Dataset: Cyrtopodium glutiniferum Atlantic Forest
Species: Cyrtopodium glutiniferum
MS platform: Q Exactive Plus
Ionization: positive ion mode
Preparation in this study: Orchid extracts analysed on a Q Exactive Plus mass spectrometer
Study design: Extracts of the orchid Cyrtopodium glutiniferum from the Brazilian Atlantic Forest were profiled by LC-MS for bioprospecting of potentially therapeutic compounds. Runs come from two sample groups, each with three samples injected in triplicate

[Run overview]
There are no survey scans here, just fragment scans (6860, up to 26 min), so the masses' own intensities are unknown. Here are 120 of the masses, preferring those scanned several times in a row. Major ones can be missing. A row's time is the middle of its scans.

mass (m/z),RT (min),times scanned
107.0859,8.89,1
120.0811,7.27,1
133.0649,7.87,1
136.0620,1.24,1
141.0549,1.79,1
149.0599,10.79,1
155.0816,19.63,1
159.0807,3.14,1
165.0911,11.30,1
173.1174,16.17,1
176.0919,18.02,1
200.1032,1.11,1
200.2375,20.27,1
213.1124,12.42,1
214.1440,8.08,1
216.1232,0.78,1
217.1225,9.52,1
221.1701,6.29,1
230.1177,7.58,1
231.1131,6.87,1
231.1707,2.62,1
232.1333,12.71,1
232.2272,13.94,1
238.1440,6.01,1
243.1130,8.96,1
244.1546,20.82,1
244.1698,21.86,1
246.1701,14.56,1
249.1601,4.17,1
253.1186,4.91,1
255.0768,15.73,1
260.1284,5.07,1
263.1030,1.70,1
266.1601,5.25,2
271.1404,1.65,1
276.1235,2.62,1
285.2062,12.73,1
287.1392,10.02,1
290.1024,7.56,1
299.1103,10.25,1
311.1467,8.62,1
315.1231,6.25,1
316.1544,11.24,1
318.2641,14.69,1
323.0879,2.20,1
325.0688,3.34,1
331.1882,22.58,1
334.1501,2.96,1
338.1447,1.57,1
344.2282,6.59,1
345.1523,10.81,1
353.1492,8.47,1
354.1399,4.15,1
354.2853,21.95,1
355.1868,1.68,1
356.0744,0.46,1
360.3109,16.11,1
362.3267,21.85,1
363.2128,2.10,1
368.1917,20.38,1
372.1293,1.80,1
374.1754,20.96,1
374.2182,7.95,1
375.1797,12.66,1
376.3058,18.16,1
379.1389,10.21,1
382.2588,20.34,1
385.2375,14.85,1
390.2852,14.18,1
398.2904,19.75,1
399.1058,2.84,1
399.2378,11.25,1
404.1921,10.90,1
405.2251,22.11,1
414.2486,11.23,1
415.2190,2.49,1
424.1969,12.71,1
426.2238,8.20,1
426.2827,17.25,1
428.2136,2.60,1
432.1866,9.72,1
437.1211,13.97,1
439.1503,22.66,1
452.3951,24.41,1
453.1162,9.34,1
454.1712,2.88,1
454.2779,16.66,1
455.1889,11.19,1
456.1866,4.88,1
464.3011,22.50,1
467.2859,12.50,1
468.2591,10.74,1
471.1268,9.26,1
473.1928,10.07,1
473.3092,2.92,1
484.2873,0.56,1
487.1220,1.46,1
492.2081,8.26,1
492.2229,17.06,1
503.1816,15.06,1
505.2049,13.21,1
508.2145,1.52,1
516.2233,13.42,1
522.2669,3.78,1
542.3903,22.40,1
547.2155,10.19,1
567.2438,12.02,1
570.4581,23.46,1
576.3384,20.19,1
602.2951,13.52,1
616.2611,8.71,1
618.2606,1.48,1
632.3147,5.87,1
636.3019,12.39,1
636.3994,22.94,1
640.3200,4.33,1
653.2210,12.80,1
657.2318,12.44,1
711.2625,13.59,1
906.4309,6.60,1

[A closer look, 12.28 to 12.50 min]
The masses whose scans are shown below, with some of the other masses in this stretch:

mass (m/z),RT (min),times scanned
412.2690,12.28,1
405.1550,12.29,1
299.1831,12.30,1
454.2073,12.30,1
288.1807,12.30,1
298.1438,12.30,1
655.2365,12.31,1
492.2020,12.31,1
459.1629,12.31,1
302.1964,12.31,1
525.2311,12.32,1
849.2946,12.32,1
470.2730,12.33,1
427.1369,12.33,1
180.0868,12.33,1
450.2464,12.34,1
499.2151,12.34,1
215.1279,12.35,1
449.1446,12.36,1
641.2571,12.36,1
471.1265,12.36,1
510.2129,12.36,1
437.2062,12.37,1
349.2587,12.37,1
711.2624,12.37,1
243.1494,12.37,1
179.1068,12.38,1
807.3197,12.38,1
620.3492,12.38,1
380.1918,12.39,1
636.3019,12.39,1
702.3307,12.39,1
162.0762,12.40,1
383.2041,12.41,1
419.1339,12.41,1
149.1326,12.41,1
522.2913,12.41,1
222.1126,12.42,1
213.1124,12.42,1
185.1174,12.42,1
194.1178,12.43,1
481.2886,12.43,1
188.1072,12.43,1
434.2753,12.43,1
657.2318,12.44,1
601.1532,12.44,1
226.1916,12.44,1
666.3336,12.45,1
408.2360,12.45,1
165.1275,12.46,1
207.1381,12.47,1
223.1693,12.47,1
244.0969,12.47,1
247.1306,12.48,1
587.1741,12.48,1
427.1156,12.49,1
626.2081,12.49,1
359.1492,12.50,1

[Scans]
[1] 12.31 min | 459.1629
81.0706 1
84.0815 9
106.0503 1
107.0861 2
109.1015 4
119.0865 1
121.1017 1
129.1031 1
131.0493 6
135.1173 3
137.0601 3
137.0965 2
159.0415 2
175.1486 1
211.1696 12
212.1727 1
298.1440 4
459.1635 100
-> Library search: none. Candidate ion formulas, none certain: C20H23N6O7+ 0.32. Fragments with one fitting formula: 137.0965 C9H13O+, 135.1173 C10H15+, 131.0493 C9H7O+, 129.1031 C6H13N2O+, 121.1017 C9H13+, 119.0865 C9H11+, 109.1015 C8H13+, 107.0861 C8H11+, 106.0503 C3H8NO3+, 84.0815 C5H10N+, 81.0706 C6H9+.

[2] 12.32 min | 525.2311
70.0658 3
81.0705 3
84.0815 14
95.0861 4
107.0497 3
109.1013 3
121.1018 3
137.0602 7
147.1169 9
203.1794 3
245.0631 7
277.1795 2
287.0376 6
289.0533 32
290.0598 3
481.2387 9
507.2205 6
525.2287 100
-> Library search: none. No confident formula. Fragments with one fitting formula: 121.1018 C9H13+, 109.1013 C8H13+, 107.0497 C7H7O+, 95.0861 C7H11+, 84.0815 C5H10N+, 81.0705 C6H9+, 70.0658 C4H8N+.

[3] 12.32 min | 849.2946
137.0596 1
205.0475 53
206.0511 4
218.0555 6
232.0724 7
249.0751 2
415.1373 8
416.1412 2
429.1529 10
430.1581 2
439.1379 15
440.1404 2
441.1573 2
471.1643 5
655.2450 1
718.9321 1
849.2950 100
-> Likely formula C42H50O17 ([M+Na]+, ion C42H50NaO17+). (p = 0.72).
Peak formulas, by exact mass: 849.2950: C42H50NaO17+ (precursor); 471.1643: C23H28NaO9+; 439.1379: C22H24NaO8+; 429.1529: C21H26NaO8+; 415.1373: C20H24NaO8+; 232.0724: C11H13NaO4+•; 218.0555: C10H11NaO4+•; 205.0475: C9H10NaO4+

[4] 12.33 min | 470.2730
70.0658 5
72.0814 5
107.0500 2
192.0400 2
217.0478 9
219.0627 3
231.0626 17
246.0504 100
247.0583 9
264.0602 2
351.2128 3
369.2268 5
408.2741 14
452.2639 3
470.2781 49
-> Likely formula C22H41NO8 ([M+Na]+, ion C22H41NNaO8+). A better scan would help confirm this. (p = 0.74).
Peak formulas, by exact mass: 470.2781: C22H41NNaO8+ (precursor); 408.2741: C21H39NNaO5+ (CH2O3 lost); 369.2268: C18H34NaO6+; 72.0814: C4H10N+; 70.0658: C4H8N+

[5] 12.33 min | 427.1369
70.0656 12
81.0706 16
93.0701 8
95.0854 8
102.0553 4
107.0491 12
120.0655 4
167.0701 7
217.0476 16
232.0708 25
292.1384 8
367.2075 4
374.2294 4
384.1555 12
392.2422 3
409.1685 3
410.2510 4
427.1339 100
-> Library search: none. No confident formula. Fragments with one fitting formula: 107.0491 C7H7O+, 102.0553 C4H8NO2+, 93.0701 C7H9+, 81.0706 C6H9+, 70.0656 C4H8N+.

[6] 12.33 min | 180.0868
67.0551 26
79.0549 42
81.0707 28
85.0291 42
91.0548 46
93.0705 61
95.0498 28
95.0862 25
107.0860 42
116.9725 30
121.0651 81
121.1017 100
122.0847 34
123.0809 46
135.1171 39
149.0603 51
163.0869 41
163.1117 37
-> Tentative composition C6H14NO5+. This ion alone may not settle the call. Some main peaks are unassigned, so the spectrum may be mixed.

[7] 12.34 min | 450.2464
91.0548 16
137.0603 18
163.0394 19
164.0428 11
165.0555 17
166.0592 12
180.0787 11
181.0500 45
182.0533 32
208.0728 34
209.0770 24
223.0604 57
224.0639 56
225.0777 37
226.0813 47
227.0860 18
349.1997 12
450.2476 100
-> Tentative composition C22H37NNaO7+. This ion alone may not settle the call. (p = 0.62).
Peak formulas, by exact mass: 450.2476: C22H37NNaO7+ (precursor); 349.1997: C18H30NaO5+; 225.0777: C11H13O5+; 223.0604: C11H11O5+; 181.0500: C9H9O4+; 165.0555: C9H9O3+; 163.0394: C9H7O3+; 137.0603: C8H9O2+; 91.0548: C7H7+

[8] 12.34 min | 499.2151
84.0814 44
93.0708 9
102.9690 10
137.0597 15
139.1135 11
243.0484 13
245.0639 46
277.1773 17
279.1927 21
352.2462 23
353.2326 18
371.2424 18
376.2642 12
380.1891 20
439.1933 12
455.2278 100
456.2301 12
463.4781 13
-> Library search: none. No confident formula. Precursor loses CO2 to 455.2278. Fragments with one fitting formula: 84.0814 C5H10N+.

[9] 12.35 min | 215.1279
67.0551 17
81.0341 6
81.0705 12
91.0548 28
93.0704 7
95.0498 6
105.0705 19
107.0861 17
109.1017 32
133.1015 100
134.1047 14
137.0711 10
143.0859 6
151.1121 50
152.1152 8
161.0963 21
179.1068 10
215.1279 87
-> A weak lead: FA 11:2;O2, C11H18O4, [M+H]+. (p = 0.63).
Peak formulas, by exact mass: 215.1279: C11H19O4+ (precursor); 179.1068: C11H15O2+ (2 H2O lost); 161.0963: C11H13O+ (3 H2O lost); 151.1121: C10H15O+ (CH2O2 + H2O lost); 143.0859: C11H11+; 133.1015: C10H13+; 109.1017: C8H13+; 107.0861: C8H11+; 105.0705: C8H9+; 95.0498: C6H7O+; 93.0704: C7H9+; 91.0548: C7H7+; 81.0705: C6H9+; 81.0341: C5H5O+; 67.0551: C5H7+

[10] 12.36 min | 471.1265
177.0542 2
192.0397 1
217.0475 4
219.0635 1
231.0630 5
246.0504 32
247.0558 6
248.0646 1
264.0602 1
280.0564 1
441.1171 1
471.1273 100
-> Likely formula C22H24O10 ([M+Na]+, ion C22H24NaO10+). (p = 0.89).
Peak formulas, by exact mass: 471.1273: C22H24NaO10+ (precursor); 246.0504: C11H11NaO5+•; 231.0630: C11H12NaO4+; 217.0475: C10H10NaO4+

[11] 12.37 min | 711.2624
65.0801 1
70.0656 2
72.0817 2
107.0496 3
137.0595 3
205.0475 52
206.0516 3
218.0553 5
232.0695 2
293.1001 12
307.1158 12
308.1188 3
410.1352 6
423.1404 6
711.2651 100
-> Likely formula C35H44O14 ([M+Na]+, ion C35H44NaO14+). (p = 0.84).
Peak formulas, by exact mass: 711.2651: C35H44NaO14+ (precursor); 410.1352: C21H23NaO7+•; 307.1158: C14H20NaO6+; 293.1001: C13H18NaO6+; 218.0553: C10H11NaO4+•; 205.0475: C9H10NaO4+; 137.0595: C8H9O2+; 107.0496: C7H7O+

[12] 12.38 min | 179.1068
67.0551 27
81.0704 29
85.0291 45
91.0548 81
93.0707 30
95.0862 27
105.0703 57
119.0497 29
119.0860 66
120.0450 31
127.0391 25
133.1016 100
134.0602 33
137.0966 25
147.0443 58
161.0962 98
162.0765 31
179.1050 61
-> Appears at about the same time as scan 9, and the two masses fit one molecule, C11H18O4, as [M+H]+ there and [M+H-2H2O]+ here. Without that clue: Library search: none. Candidate ion formulas, none certain: C11H15O2+ 0.90. Under C11H15O2+: fragments: 161.0962 C11H13O+, 137.0966 C9H13O+, 133.1016 C10H13+, 119.0860 C9H11+, 119.0497 C8H7O+, 105.0703 C8H9+, 95.0862 C7H11+, 93.0707 C7H9+, 91.0548 C7H7+, 85.0291 C4H5O2+, 81.0704 C6H9+, 67.0551 C5H7+. Precursor loses H2O to 161.0962, C2H2O to 137.0966, CH2O2 to 133.1016, C2H4O2 to 119.0860.

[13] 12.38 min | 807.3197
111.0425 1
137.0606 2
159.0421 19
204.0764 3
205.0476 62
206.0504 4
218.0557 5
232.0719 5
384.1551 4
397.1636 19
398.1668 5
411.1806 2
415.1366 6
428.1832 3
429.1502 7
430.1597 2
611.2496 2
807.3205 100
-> Tentative composition C41H52NaO15+. (p = 0.70).
Possible structures for C41H52O15 [M+Na]+ (probability): 10% COc1cc(CC(CO)C(CO)Cc2ccc(OC(CO)C(O)c3cc(OC)c(OC(CO)C(O)c4ccc(O)c(OC)c4)c(OC)c3)c(OC)c2)ccc1O (in silico); 90% other
Peak formulas, by exact mass: 807.3205: C41H52NaO15+ (precursor); 429.1502: C30H21O3+; 397.1636: C21H26NaO6+; 205.0476: C9H10NaO4+; 159.0421: C8H8NaO2+

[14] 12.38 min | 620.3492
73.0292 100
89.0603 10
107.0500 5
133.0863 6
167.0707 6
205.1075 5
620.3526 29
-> Likely formula C26H50O15 ([M+NH4]+, ion C26H54NO15+). (p = 0.84). Class: Carboxylic acids and derivatives.
Possible structures for C26H50O15 [M+NH4]+ (probability): 47% O=C(O)CCOCCOCCOCCOCCOCCOCCOCCOCCOCCOCCOCCC(=O)O; 53% other
Peak formulas, by exact mass: 620.3526: C26H54NO15+ (precursor); 205.1075: C9H17O5+; 167.0707: C9H11O3+; 133.0863: C6H13O3+; 107.0500: C7H7O+; 89.0603: C4H9O2+; 73.0292: C3H5O2+

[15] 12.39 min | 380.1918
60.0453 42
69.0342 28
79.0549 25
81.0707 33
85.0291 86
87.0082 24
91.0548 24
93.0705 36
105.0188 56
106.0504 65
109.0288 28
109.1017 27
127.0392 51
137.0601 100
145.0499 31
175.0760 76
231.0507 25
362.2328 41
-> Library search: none. Candidate ion formulas, none certain: C16H30NO9+ 0.86. Under C16H30NO9+: peaks explained: 175.0760 C11H11O2+, 145.0499 C6H9O4+, 137.0601 C8H9O2+, 127.0392 C6H7O3+, 109.1017 C8H13+, 109.0288 C6H5O2+, 105.0188 C3H5O4+, 93.0705 C7H9+, 91.0548 C7H7+, 87.0082 C3H3O3+, 85.0291 C4H5O2+, 81.0707 C6H9+, 79.0549 C6H7+, 69.0342 C4H5O+.

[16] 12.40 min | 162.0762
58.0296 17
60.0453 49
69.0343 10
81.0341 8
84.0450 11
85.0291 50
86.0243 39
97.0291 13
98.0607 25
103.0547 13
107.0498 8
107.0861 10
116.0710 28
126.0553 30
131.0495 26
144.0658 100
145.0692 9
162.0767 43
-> Ion formula C6H12NO4+; adduct and structure open. (p = 1.00).
Peak formulas, by exact mass: 162.0767: C6H12NO4+ (precursor); 144.0658: C6H10NO3+ (H2O lost); 126.0553: C6H8NO2+ (2 H2O lost); 116.0710: C5H10NO2+ (CH2O2 lost); 98.0607: C5H8NO+ (CH2O2 + H2O lost); 97.0291: C5H5O2+; 86.0243: C3H4NO2+ (C3H8O2 lost); 85.0291: C4H5O2+ (C2H7NO2 lost); 84.0450: C4H6NO+ (C2H6O3 lost); 81.0341: C5H5O+; 69.0343: C4H5O+ (C2H7NO3 lost); 60.0453: C2H6NO+; 58.0296: C2H4NO+

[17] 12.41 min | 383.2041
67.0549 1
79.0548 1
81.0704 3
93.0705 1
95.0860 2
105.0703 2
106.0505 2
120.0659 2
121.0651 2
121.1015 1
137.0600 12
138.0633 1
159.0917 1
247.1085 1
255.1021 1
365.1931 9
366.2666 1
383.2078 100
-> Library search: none. No confident formula. Fragments with one fitting formula: 121.1015 C9H13+, 121.0651 C8H9O+, 120.0659 C4H10NO3+, 106.0505 C3H8NO3+, 105.0703 C8H9+, 95.0860 C7H11+, 93.0705 C7H9+, 81.0704 C6H9+, 79.0548 C6H7+, 67.0549 C5H7+.

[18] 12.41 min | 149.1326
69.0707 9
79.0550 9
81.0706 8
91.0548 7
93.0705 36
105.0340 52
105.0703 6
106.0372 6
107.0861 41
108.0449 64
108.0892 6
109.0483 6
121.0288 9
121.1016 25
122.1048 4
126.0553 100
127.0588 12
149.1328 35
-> Ion formula C11H17+; adduct and structure open.

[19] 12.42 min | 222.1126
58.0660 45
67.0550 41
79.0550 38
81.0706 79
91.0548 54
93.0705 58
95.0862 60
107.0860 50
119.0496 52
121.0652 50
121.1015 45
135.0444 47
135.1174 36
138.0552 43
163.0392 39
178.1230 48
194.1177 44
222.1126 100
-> Ion formula C12H16NO3+; adduct and structure open. (p = 0.98).
Peak formulas, by exact mass: 222.1126: C12H16NO3+ (precursor); 194.1177: C11H16NO2+ (CO lost); 178.1230: C11H16NO+ (CO2 lost); 163.0392: C9H7O3+ (C3H9N lost); 138.0552: C7H8NO2+ (C5H8O lost); 135.1174: C10H15+ (C2HNO3 lost); 135.0444: C8H7O2+ (C4H9NO lost); 121.1015: C9H13+; 121.0652: C8H9O+; 119.0496: C8H7O+; 107.0860: C8H11+; 95.0862: C7H11+; 93.0705: C7H9+; 91.0548: C7H7+; 81.0706: C6H9+; 79.0550: C6H7+; 67.0550: C5H7+; 58.0660: C3H8N+

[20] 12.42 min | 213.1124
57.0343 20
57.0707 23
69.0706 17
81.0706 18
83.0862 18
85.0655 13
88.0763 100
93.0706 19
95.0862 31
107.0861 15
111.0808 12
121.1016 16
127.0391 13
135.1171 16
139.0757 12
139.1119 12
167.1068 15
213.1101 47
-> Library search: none. No confident formula. Precursor loses CH2O2 to 167.1068, C2H2O3 to 139.1119, C5H8O4 to 81.0706. Fragments with one fitting formula: 139.1119 C9H15O+, 135.1171 C10H15+, 127.0391 C6H7O3+, 121.1016 C9H13+, 111.0808 C7H11O+, 107.0861 C8H11+, 95.0862 C7H11+, 93.0706 C7H9+, 88.0763 C4H10NO+, 85.0655 C5H9O+, 83.0862 C6H11+, 81.0706 C6H9+, 69.0706 C5H9+.

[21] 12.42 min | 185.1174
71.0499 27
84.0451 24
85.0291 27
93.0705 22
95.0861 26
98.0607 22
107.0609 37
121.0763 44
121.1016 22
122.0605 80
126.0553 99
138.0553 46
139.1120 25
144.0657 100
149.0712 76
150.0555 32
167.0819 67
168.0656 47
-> Likely formula C10H16O3 ([M+H]+, ion C10H17O3+). Some main peaks are unassigned, so the spectrum may be mixed.

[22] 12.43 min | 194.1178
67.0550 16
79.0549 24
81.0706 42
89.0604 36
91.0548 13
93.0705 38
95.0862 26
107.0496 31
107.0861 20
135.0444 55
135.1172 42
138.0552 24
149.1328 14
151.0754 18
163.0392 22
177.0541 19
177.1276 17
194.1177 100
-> Ion formula C11H16NO2+; adduct and structure open. (p = 1.00).
Possible structures for C11H15NO2 [M+H]+ (probability): 12% Butyl 4-aminobenzoate, CCCCOC(=O)c1ccc(N)cc1; 88% other
Peak formulas, by exact mass: 194.1177: C11H16NO2+ (precursor); 151.0754: C9H11O2+ (C2H5N lost); 138.0552: C7H8NO2+ (C4H8 lost); 135.1172: C10H15+ (CHNO2 lost); 135.0444: C8H7O2+ (C3H9N lost); 107.0861: C8H11+ (C3H5NO2 lost); 107.0496: C7H7O+ (C4H9NO lost); 95.0862: C7H11+ (C4H5NO2 lost); 93.0705: C7H9+; 91.0548: C7H7+; 81.0706: C6H9+; 79.0549: C6H7+; 67.0550: C5H7+

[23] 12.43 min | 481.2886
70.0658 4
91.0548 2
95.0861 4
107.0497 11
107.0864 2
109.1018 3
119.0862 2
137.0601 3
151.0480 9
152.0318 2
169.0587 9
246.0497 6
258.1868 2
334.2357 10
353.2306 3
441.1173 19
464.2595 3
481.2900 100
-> Likely formula C23H42N2O7 ([M+Na]+, ion C23H42N2NaO7+). (p = 0.95).
Peak formulas, by exact mass: 481.2900: C23H42N2NaO7+ (precursor); 334.2357: C18H33NNaO3+; 258.1868: C17H24NO+; 169.0587: C5H10N2NaO3+; 152.0318: C5H7NNaO3+; 151.0480: C5H8N2NaO2+; 137.0601: C8H9O2+; 119.0862: C9H11+; 109.1018: C8H13+; 107.0864: C8H11+; 107.0497: C7H7O+; 95.0861: C7H11+; 91.0548: C7H7+; 70.0658: C4H8N+

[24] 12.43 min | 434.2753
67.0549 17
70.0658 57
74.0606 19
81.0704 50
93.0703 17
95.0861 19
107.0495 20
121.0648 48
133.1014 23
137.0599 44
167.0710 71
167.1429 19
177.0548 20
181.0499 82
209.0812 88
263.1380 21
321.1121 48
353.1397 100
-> Tentative composition C21H40NO8+. This ion alone may not settle the call. (p = 0.78).
Peak formulas, by exact mass: 209.0812: C11H13O4+; 181.0499: C9H9O4+; 177.0548: C10H9O3+; 167.1429: C11H19O+; 167.0710: C9H11O3+; 137.0599: C8H9O2+; 133.1014: C10H13+; 121.0648: C8H9O+; 107.0495: C7H7O+; 95.0861: C7H11+; 93.0703: C7H9+; 81.0704: C6H9+; 74.0606: C3H8NO+; 70.0658: C4H8N+; 67.0549: C5H7+

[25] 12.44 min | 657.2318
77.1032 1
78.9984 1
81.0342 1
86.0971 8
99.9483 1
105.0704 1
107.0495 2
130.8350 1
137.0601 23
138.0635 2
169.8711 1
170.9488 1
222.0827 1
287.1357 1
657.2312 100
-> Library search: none. No confident formula. Fragments with one fitting formula: 107.0495 C7H7O+, 105.0704 C8H9+, 86.0971 C5H12N+, 81.0342 C5H5O+.

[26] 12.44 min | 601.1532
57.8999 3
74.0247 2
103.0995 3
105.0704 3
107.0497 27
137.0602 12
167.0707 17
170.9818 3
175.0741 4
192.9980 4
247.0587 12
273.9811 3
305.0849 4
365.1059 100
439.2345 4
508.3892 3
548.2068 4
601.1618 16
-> Likely formula C27H30O14 ([M+Na]+, ion C27H30NaO14+). A better scan would help confirm this. (p = 0.91).
Peak formulas, by exact mass: 601.1618: C27H30NaO14+ (precursor); 365.1059: C12H22NaO11+; 305.0849: C10H18NaO9+; 247.0587: C11H12NaO5+; 167.0707: C9H11O3+; 137.0602: C8H9O2+; 107.0497: C7H7O+

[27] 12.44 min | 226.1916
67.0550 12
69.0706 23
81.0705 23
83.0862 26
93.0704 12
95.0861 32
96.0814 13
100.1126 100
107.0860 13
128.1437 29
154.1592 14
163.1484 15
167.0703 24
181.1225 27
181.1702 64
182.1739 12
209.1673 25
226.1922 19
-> Tentative composition C12H24N3O+. This spectrum alone may not be enough to confirm it. (p = 0.80).
Peak formulas, by exact mass: 226.1922: C12H24N3O+ (precursor); 181.1702: C11H21N2+ (CH3NO lost); 154.1592: C10H20N+ (C2H4N2O lost); 128.1437: C8H18N+ (C4H6N2O lost); 107.0860: C8H11+; 100.1126: C6H14N+; 96.0814: C6H10N+; 95.0861: C7H11+; 93.0704: C7H9+; 83.0862: C6H11+; 81.0705: C6H9+; 69.0706: C5H9+; 67.0550: C5H7+

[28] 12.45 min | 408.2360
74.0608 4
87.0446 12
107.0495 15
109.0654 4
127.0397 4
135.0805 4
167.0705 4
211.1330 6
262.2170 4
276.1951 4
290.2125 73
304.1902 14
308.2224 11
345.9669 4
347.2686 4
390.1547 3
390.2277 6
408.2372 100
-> Tentative composition C20H35NNaO6+. A better scan would help confirm this. (p = 0.80).
Peak formulas, by exact mass: 408.2372: C20H35NNaO6+ (precursor); 390.2277: C20H33NNaO5+ (H2O lost); 308.2224: C18H30NO3+; 304.1902: C16H27NNaO3+; 290.2125: C18H28NO2+; 276.1951: C15H27NNaO2+; 262.2170: C17H28NO+; 211.1330: C12H19O3+; 167.0705: C9H11O3+; 135.0805: C9H11O+; 127.0397: C6H7O3+; 109.0654: C7H9O+; 107.0495: C7H7O+; 87.0446: C4H7O2+; 74.0608: C3H8NO+

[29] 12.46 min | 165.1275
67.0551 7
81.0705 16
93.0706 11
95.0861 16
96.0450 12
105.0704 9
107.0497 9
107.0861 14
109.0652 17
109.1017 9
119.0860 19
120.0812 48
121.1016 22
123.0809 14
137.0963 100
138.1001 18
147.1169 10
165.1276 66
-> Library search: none. No confident formula. Precursor loses C2H4 to 137.0963, C3H6 to 123.0809, C2H6O to 119.0860, C4H8 to 109.0652. Fragments with one fitting formula: 137.0963 C9H13O+, 123.0809 C8H11O+, 121.1016 C9H13+, 120.0812 C8H10N+, 119.0860 C9H11+, 109.1017 C8H13+, 109.0652 C7H9O+, 107.0861 C8H11+, 107.0497 C7H7O+, 105.0704 C8H9+, 95.0861 C7H11+, 93.0706 C7H9+, 81.0705 C6H9+.

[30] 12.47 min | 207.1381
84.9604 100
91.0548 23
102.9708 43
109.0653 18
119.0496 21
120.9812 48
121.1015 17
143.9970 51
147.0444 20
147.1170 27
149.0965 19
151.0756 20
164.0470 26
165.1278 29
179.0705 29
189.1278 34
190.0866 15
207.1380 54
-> Ion formula C13H19O2+; adduct and structure open.

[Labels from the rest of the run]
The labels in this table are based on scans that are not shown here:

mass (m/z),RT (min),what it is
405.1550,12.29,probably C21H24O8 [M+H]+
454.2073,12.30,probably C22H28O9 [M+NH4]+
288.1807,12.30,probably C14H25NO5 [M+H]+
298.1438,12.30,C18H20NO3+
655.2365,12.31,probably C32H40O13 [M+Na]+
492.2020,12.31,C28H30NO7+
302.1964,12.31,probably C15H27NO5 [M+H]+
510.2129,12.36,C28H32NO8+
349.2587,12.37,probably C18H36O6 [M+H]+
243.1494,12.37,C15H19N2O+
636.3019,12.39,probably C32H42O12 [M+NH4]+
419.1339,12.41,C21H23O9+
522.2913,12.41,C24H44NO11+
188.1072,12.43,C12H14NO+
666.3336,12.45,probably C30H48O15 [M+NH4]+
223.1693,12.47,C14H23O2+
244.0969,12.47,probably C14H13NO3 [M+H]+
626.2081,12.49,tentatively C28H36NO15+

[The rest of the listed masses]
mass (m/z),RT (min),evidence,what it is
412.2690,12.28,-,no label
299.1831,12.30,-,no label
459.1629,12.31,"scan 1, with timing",probably [M+Na]+ of the molecule that gives 454.2073 (C22H28O9)
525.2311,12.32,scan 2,no label
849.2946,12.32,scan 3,probably C42H50O17 [M+Na]+
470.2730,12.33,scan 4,probably C22H41NO8 [M+Na]+
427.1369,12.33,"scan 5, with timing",probably [M+Na]+ of the molecule that gives 405.1550 (C21H24O8)
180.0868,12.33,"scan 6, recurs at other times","tentatively C6H14NO5+ (the spectrum may be mixed) (perhaps background, or a peak's tail)"
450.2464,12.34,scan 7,tentatively C22H37NNaO7+
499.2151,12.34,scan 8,no label
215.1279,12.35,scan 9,"tentatively FA 11:2;O2, C11H18O4 [M+H]+"
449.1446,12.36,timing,probably [M+H]+ of the molecule that gives 471.1265 (C22H24O10)
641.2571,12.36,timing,probably [M+Na]+ of the molecule that gives 636.3019 (C32H42O12)
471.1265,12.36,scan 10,probably C22H24O10 [M+Na]+
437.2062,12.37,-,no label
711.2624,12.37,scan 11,probably C35H44O14 [M+Na]+
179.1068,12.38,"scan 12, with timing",probably [M+H-2H2O]+ of the molecule that gives 215.1279 (tentatively FA 11:2;O2)
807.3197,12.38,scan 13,tentatively C41H52NaO15+
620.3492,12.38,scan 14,probably C26H50O15 [M+NH4]+
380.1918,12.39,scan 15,no label
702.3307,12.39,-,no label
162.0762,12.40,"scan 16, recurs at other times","C6H12NO4+ (perhaps background, or a peak's tail)"
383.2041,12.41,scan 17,no label
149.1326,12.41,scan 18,probably C11H17+
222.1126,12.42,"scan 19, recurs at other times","C12H16NO3+ (perhaps background, or a peak's tail)"
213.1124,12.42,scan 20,no label
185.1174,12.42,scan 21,probably C10H16O3 [M+H]+ (the spectrum may be mixed)
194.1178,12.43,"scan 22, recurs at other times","C11H16NO2+ (perhaps background, or a peak's tail)"
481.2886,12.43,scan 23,probably C23H42N2O7 [M+Na]+
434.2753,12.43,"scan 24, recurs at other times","tentatively C21H40NO8+ (perhaps background, or a peak's tail)"
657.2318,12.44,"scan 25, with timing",probably [M+K]+ of the molecule that gives 636.3019 (C32H42O12)
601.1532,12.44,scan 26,probably C27H30O14 [M+Na]+
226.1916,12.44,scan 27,tentatively C12H24N3O+
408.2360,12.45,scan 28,tentatively C20H35NNaO6+
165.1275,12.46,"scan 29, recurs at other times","no label (perhaps background, or a peak's tail)"
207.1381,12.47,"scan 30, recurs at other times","probably C13H19O2+ (perhaps background, or a peak's tail)"
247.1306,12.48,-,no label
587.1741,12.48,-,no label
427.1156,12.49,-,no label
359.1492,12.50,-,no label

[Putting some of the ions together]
- At 12.29 min, 2 masses probably come from one molecule, C21H24O8: 405.1550 [M+H]+ and 427.1369 [M+Na]+.
- At 12.30 min, 2 masses probably come from one molecule, C22H28O9: 454.2073 [M+NH4]+ and 459.1629 [M+Na]+.
- At 12.35 min, 2 masses probably come from one molecule, tentatively FA 11:2;O2 (C11H18O4): 215.1279 [M+H]+ and 179.1068 [M+H-2H2O]+.
- At 12.36 min, 2 masses probably come from one molecule, C22H24O10: 471.1265 [M+Na]+ and 449.1446 [M+H]+.
- At 12.39 min, 3 masses probably come from one molecule, C32H42O12: 636.3019 [M+NH4]+, 641.2571 [M+Na]+ and 657.2318 [M+K]+.